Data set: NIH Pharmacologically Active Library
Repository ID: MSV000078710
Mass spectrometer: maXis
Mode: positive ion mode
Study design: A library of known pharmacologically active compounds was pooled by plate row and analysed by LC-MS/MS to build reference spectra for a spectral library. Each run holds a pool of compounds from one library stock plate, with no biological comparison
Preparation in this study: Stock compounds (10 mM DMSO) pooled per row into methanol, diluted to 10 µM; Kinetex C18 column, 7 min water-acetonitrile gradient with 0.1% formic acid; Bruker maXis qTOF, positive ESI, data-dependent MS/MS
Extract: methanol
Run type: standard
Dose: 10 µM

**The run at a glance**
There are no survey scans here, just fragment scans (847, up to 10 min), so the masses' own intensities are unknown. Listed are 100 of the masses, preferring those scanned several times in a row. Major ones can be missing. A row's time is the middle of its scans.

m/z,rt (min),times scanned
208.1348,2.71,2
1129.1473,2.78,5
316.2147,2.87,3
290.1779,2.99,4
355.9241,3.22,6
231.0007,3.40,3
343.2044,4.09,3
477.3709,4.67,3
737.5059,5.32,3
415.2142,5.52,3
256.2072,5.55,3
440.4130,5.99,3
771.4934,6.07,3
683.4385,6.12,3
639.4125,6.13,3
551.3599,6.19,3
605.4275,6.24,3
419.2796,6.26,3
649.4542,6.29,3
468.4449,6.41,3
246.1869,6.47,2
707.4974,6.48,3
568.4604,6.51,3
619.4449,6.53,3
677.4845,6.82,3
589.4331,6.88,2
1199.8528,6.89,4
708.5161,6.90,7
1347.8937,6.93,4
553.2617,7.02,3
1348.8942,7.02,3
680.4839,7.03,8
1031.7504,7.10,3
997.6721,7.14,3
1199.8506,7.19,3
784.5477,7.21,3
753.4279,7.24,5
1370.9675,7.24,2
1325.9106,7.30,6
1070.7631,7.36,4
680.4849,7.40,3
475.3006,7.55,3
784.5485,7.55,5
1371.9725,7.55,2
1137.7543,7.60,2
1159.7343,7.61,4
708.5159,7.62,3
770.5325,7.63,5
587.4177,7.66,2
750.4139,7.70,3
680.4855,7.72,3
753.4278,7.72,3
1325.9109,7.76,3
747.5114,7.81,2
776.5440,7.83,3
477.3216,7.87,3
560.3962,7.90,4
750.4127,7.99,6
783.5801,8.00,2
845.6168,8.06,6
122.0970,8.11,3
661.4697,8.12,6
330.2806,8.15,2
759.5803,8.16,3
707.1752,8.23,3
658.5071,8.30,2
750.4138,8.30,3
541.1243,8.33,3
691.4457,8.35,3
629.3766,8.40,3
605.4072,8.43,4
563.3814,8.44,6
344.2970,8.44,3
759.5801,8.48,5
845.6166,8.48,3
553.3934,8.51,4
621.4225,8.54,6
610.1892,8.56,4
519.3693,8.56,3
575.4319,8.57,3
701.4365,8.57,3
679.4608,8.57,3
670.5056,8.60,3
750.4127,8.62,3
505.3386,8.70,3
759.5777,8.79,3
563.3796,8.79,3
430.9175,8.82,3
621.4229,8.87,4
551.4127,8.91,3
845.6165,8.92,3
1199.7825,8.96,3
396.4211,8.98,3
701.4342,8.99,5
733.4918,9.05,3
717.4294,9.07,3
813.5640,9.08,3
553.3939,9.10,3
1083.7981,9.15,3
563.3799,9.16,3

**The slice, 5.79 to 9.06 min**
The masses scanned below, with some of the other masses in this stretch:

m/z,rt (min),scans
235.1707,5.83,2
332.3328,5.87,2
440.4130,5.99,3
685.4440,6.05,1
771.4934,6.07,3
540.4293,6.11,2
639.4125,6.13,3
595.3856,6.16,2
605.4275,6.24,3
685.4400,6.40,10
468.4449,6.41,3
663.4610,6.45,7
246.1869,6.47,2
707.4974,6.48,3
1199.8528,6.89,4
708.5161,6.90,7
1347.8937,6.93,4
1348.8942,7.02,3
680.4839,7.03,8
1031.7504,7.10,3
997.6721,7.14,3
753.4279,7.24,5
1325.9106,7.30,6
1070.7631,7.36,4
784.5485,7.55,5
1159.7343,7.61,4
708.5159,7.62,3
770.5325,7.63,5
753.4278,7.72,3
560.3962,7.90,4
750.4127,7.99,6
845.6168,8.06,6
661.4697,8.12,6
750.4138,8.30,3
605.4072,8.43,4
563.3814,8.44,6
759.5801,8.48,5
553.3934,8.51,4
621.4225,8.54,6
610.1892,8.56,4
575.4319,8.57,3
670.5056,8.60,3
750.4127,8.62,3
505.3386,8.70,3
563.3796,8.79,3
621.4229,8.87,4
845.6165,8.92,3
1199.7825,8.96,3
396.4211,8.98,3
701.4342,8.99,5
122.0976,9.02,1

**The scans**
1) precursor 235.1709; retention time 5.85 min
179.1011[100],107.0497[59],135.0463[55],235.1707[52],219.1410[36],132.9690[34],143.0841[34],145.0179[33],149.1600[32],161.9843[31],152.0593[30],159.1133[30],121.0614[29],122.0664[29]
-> Ion formula C15H23O2+; adduct and structure open. This scan alone may not settle the call. Some main peaks are unassigned, so the spectrum may be mixed.

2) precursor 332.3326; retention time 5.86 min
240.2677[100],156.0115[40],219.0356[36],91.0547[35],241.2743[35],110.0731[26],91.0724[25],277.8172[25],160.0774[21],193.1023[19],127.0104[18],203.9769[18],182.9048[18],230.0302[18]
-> [M]+ of C23H42N; a weak lead is Benzyl-dimethyl-tetradecylammonium, CCCCCCCCCCCCCC[N+](C)(C)Cc1ccccc1 or something close to it. Some main peaks are unassigned, so the spectrum may be mixed.

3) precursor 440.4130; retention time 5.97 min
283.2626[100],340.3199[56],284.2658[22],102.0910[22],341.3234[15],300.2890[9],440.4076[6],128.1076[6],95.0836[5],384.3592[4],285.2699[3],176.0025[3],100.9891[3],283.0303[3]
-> Likely formula C27H53NO3 ([M+H]+, ion C27H54NO3+). Class: Fatty Acyls.
Fragment ions: 440.4076 C27H54NO3+ (precursor) | 340.3199 C21H42NO2+ loss of C6H12O | 300.2890 C18H38NO2+ loss of C9H16O | 283.2626 C18H35O2+ loss of C9H19NO | 128.1076 C7H14NO+ | 102.0910 C5H12NO+ | 95.0836 C7H11+
Structure candidates for C27H53NO3 [M+H]+, most likely first: CCCCCCCCCCCCCCCC(=O)OCCN1C(C)(C)CC(O)CC1(C)C (in silico): 0.21 | other: 0.79

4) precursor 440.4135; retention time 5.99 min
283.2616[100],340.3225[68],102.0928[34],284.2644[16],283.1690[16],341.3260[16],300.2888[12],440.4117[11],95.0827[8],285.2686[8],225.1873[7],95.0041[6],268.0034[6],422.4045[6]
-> Likely formula C27H53NO3 ([M+H]+, ion C27H54NO3+). Class: Fatty Acyls.
Fragment ions: 440.4117 C27H54NO3+ (precursor) | 340.3225 C21H42NO2+ loss of C6H12O | 300.2888 C18H38NO2+ loss of C9H16O | 283.2616 C18H35O2+ loss of C9H19NO | 102.0928 C5H12NO+
Structure candidates for C27H53NO3 [M+H]+, most likely first: CCCCCCCCCCCCCCCC(=O)OCCN1C(C)(C)CC(O)CC1(C)C (in silico): 0.21 | other: 0.79

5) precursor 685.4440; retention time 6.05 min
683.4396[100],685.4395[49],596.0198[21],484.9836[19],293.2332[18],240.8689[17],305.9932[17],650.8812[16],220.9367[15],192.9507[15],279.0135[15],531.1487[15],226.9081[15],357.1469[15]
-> Tentative composition C42H63NaO4P+. This ion alone may not settle the call. Some main peaks are unassigned, so the spectrum may be mixed.

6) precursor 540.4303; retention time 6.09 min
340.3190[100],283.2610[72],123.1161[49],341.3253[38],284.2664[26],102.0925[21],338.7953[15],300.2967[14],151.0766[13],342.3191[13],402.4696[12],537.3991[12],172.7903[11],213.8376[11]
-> Tentative composition C31H58NO6+. This scan alone may not settle the call.
Fragment ions: 340.3190 C21H42NO2+ | 283.2610 C18H35O2+ | 151.0766 C9H11O2+ | 123.1161 C9H15+ | 102.0925 C5H12NO+

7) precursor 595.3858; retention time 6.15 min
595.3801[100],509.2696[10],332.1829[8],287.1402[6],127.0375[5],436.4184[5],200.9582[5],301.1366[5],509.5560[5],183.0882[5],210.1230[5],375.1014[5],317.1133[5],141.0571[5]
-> Tentative composition C33H55O9+. This scan alone may not settle the call.

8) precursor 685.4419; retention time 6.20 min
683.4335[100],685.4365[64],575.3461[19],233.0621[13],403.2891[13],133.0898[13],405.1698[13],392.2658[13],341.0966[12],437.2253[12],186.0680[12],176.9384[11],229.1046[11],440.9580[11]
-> Tentative composition C42H63NaO4P+. This ion alone may not settle the call.

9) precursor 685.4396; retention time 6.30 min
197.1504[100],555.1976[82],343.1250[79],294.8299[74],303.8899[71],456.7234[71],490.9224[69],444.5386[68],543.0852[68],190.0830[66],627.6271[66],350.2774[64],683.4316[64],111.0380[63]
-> Tentative composition C42H63NaO4P+. This ion alone may not settle the call. Some main peaks are unassigned, so the spectrum may be mixed.

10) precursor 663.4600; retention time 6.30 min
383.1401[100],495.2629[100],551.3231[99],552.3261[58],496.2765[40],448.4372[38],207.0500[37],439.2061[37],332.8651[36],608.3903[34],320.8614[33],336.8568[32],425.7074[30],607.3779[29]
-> Tentative composition C42H64O4P+. Some main peaks are unassigned, so the spectrum may be mixed.

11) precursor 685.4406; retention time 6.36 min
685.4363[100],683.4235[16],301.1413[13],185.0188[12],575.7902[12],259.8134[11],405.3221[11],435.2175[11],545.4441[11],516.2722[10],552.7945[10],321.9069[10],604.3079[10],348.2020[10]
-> Tentative composition C42H63NaO4P+. This ion alone may not settle the call.

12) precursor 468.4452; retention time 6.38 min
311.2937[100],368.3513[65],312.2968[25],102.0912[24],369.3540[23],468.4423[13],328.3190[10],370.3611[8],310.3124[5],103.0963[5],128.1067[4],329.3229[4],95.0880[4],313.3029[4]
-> [M+H]+ of C29H57NO3; a weak lead is CCCCCCCCCCCCCCCCCC(=O)OCCN1C(C)(C)CC(O)CC1(C)C or something close to it.
Fragment ions: 468.4423 C29H58NO3+ (precursor) | 368.3513 C23H46NO2+ loss of C6H12O | 328.3190 C20H42NO2+ loss of C9H16O | 311.2937 C20H39O2+ loss of C9H19NO | 310.3124 C20H40NO+ loss of C9H18O2 | 128.1067 C7H14NO+ | 102.0912 C5H12NO+

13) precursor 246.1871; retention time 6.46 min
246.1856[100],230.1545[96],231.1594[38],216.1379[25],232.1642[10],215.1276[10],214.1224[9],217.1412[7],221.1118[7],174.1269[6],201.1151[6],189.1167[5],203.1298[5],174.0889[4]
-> Likely formula C16H23NO ([M+H]+, ion C16H24NO+).
Fragment ions: 246.1856 C16H24NO+ (precursor) | 230.1545 C15H20NO+ loss of CH4 | 216.1379 C14H18NO+ loss of C2H6 | 174.1269 C12H16N+ loss of C4H8O | 174.0889 C11H12NO+ loss of C5H12
Structure candidates for C16H23NO [M+H]+, most likely first: 5,7-ditert-butyl-2-methyl-1,3-benzoxazole, Cc1nc2cc(C(C)(C)C)cc(C(C)(C)C)c2o1: 0.33 | 6,8-ditert-butyl-2H-pyrano[2,3-c]pyridine, CC(C)(C)c1cc2c(c(C(C)(C)C)n1)OCC=C2: 0.04 | other: 0.63

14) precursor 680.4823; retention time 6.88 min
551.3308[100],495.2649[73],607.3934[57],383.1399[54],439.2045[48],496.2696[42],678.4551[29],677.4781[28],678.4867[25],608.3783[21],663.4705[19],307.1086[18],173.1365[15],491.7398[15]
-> Ion formula C42H67NO4P+; adduct and structure open. This ion alone may not settle the call.
Fragment ions: 608.3783 C37H55NO4P+ loss of C5H12 | 607.3934 C38H56O4P+ loss of C4H11N | 551.3308 C34H48O4P+ loss of C8H19N | 495.2649 C30H40O4P+ loss of C12H27N | 439.2045 C26H32O4P+ | 383.1399 C22H24O4P+

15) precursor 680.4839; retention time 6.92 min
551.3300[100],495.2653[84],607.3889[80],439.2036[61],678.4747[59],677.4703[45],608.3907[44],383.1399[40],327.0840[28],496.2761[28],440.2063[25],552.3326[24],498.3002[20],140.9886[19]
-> Ion formula C42H67NO4P+; adduct and structure open. This ion alone may not settle the call.
Fragment ions: 608.3907 C37H55NO4P+ loss of C5H12 | 607.3889 C38H56O4P+ loss of C4H11N | 551.3300 C34H48O4P+ loss of C8H19N | 495.2653 C30H40O4P+ loss of C12H27N | 439.2036 C26H32O4P+ | 383.1399 C22H24O4P+

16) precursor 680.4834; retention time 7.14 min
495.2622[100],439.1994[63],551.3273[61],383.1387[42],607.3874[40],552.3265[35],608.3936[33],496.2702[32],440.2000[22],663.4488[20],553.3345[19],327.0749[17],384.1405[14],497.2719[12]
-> Ion formula C42H67NO4P+; adduct and structure open. Class: Organic phosphoric acids and derivatives.
Fragment ions: 663.4488 C42H64O4P+ loss of NH3 | 607.3874 C38H56O4P+ loss of C4H11N | 552.3265 C33H47NO4P+ loss of C9H20 | 551.3273 C34H48O4P+ loss of C8H19N | 495.2622 C30H40O4P+ loss of C12H27N | 439.1994 C26H32O4P+ | 383.1387 C22H24O4P+ | 327.0749 C18H16O4P+

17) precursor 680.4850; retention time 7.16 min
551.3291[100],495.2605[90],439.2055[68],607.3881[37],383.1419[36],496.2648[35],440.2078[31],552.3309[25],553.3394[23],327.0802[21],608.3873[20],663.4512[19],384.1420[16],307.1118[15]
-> Ion formula C42H67NO4P+; adduct and structure open. Class: Organic phosphoric acids and derivatives.
Fragment ions: 663.4512 C42H64O4P+ loss of NH3 | 608.3873 C37H55NO4P+ loss of C5H12 | 607.3881 C38H56O4P+ loss of C4H11N | 553.3394 C34H50O4P+ loss of C8H17N | 551.3291 C34H48O4P+ loss of C8H19N | 495.2605 C30H40O4P+ loss of C12H27N | 439.2055 C26H32O4P+ | 383.1419 C22H24O4P+

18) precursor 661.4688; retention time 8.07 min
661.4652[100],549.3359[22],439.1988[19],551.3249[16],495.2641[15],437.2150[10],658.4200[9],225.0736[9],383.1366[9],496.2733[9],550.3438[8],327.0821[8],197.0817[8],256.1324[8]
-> Tentative composition C36H64N2NaO7+. What was isolated is the M+2 isotope of that ion.

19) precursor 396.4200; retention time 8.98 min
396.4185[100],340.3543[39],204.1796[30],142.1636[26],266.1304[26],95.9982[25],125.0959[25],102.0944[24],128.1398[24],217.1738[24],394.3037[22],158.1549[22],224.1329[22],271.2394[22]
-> Tentative composition C26H54NO+. Some main peaks are unassigned, so the spectrum may be mixed.

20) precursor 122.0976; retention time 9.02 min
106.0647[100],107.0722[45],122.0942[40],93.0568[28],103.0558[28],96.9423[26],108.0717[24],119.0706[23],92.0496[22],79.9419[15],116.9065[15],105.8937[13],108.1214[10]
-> Likely formula C8H11N ([M+H]+, ion C8H12N+).
Fragment ions: 122.0942 C8H12N+ (precursor) | 106.0647 C7H8N+ loss of CH4 | 92.0496 C6H6N+ loss of C2H6
Structure candidates for C8H11N [M+H]+, most likely first: N,N-Dimethylaniline, CN(C)c1ccccc1: 0.29 | 5-Ethyl-2-methylpyridine, CCc1ccc(C)nc1: 0.08 | 2-Ethyl-5-methylpyridine, CCc1ccc(C)cn1: 0.04 | other: 0.59

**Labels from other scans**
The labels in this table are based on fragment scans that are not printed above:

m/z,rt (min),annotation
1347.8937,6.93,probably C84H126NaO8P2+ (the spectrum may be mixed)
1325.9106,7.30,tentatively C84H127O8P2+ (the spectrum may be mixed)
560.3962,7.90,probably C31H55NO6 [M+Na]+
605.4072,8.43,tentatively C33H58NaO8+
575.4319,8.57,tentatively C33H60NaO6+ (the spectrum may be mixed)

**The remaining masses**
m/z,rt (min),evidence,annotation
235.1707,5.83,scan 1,probably C15H23O2+ (the spectrum may be mixed)
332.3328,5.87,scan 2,"tentatively Benzyl-dimethyl-tetradecylammonium or an isomer, C23H42N [M]+ (the spectrum may be mixed), usually a lab contaminant"
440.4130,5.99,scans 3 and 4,probably C27H53NO3 [M+H]+
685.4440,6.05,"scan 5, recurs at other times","tentatively C42H63NaO4P+ (the spectrum may be mixed) (perhaps background, or a peak's tail)"
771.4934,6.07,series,"probably an ethoxylated polymer, one of a series with steps of C2H4O"
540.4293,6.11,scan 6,tentatively C31H58NO6+
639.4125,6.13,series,"probably an ethoxylated polymer, one of a series with steps of C2H4O"
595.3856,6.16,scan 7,"tentatively C33H55O9+, in a PEG-type series, so probably a contaminant"
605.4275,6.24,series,"probably an ethoxylated polymer, one of a series with steps of C2H4O"
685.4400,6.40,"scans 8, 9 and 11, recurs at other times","tentatively C42H63NaO4P+ (perhaps background, or a peak's tail)"
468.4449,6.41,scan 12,"tentatively CCCCCCCCCCCCCCCCCC(=O)OCCN1C(C)(C)CC(O)CC1(C)C or an isomer, C29H57NO3 [M+H]+, usually a lab contaminant"
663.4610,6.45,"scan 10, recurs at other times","tentatively C42H64O4P+ (the spectrum may be mixed) (perhaps background, or a peak's tail)"
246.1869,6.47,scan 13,probably C16H23NO [M+H]+
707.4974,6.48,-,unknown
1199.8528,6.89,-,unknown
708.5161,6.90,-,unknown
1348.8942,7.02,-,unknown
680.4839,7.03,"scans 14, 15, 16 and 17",probably C42H67NO4P+
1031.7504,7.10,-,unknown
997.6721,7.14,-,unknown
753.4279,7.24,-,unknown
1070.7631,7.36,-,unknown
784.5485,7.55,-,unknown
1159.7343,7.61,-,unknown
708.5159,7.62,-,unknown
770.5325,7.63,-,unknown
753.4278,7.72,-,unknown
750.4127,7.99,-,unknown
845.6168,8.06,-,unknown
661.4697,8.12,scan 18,perhaps an isotope peak of C36H64N2NaO7+
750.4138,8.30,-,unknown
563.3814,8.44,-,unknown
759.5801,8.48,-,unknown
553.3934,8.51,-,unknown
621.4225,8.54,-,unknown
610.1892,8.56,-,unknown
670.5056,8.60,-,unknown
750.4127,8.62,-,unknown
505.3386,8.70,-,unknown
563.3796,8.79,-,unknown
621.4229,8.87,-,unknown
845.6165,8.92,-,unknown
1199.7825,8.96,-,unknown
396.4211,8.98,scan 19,tentatively C26H54NO+ (the spectrum may be mixed)
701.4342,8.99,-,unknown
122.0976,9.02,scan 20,probably C8H11N [M+H]+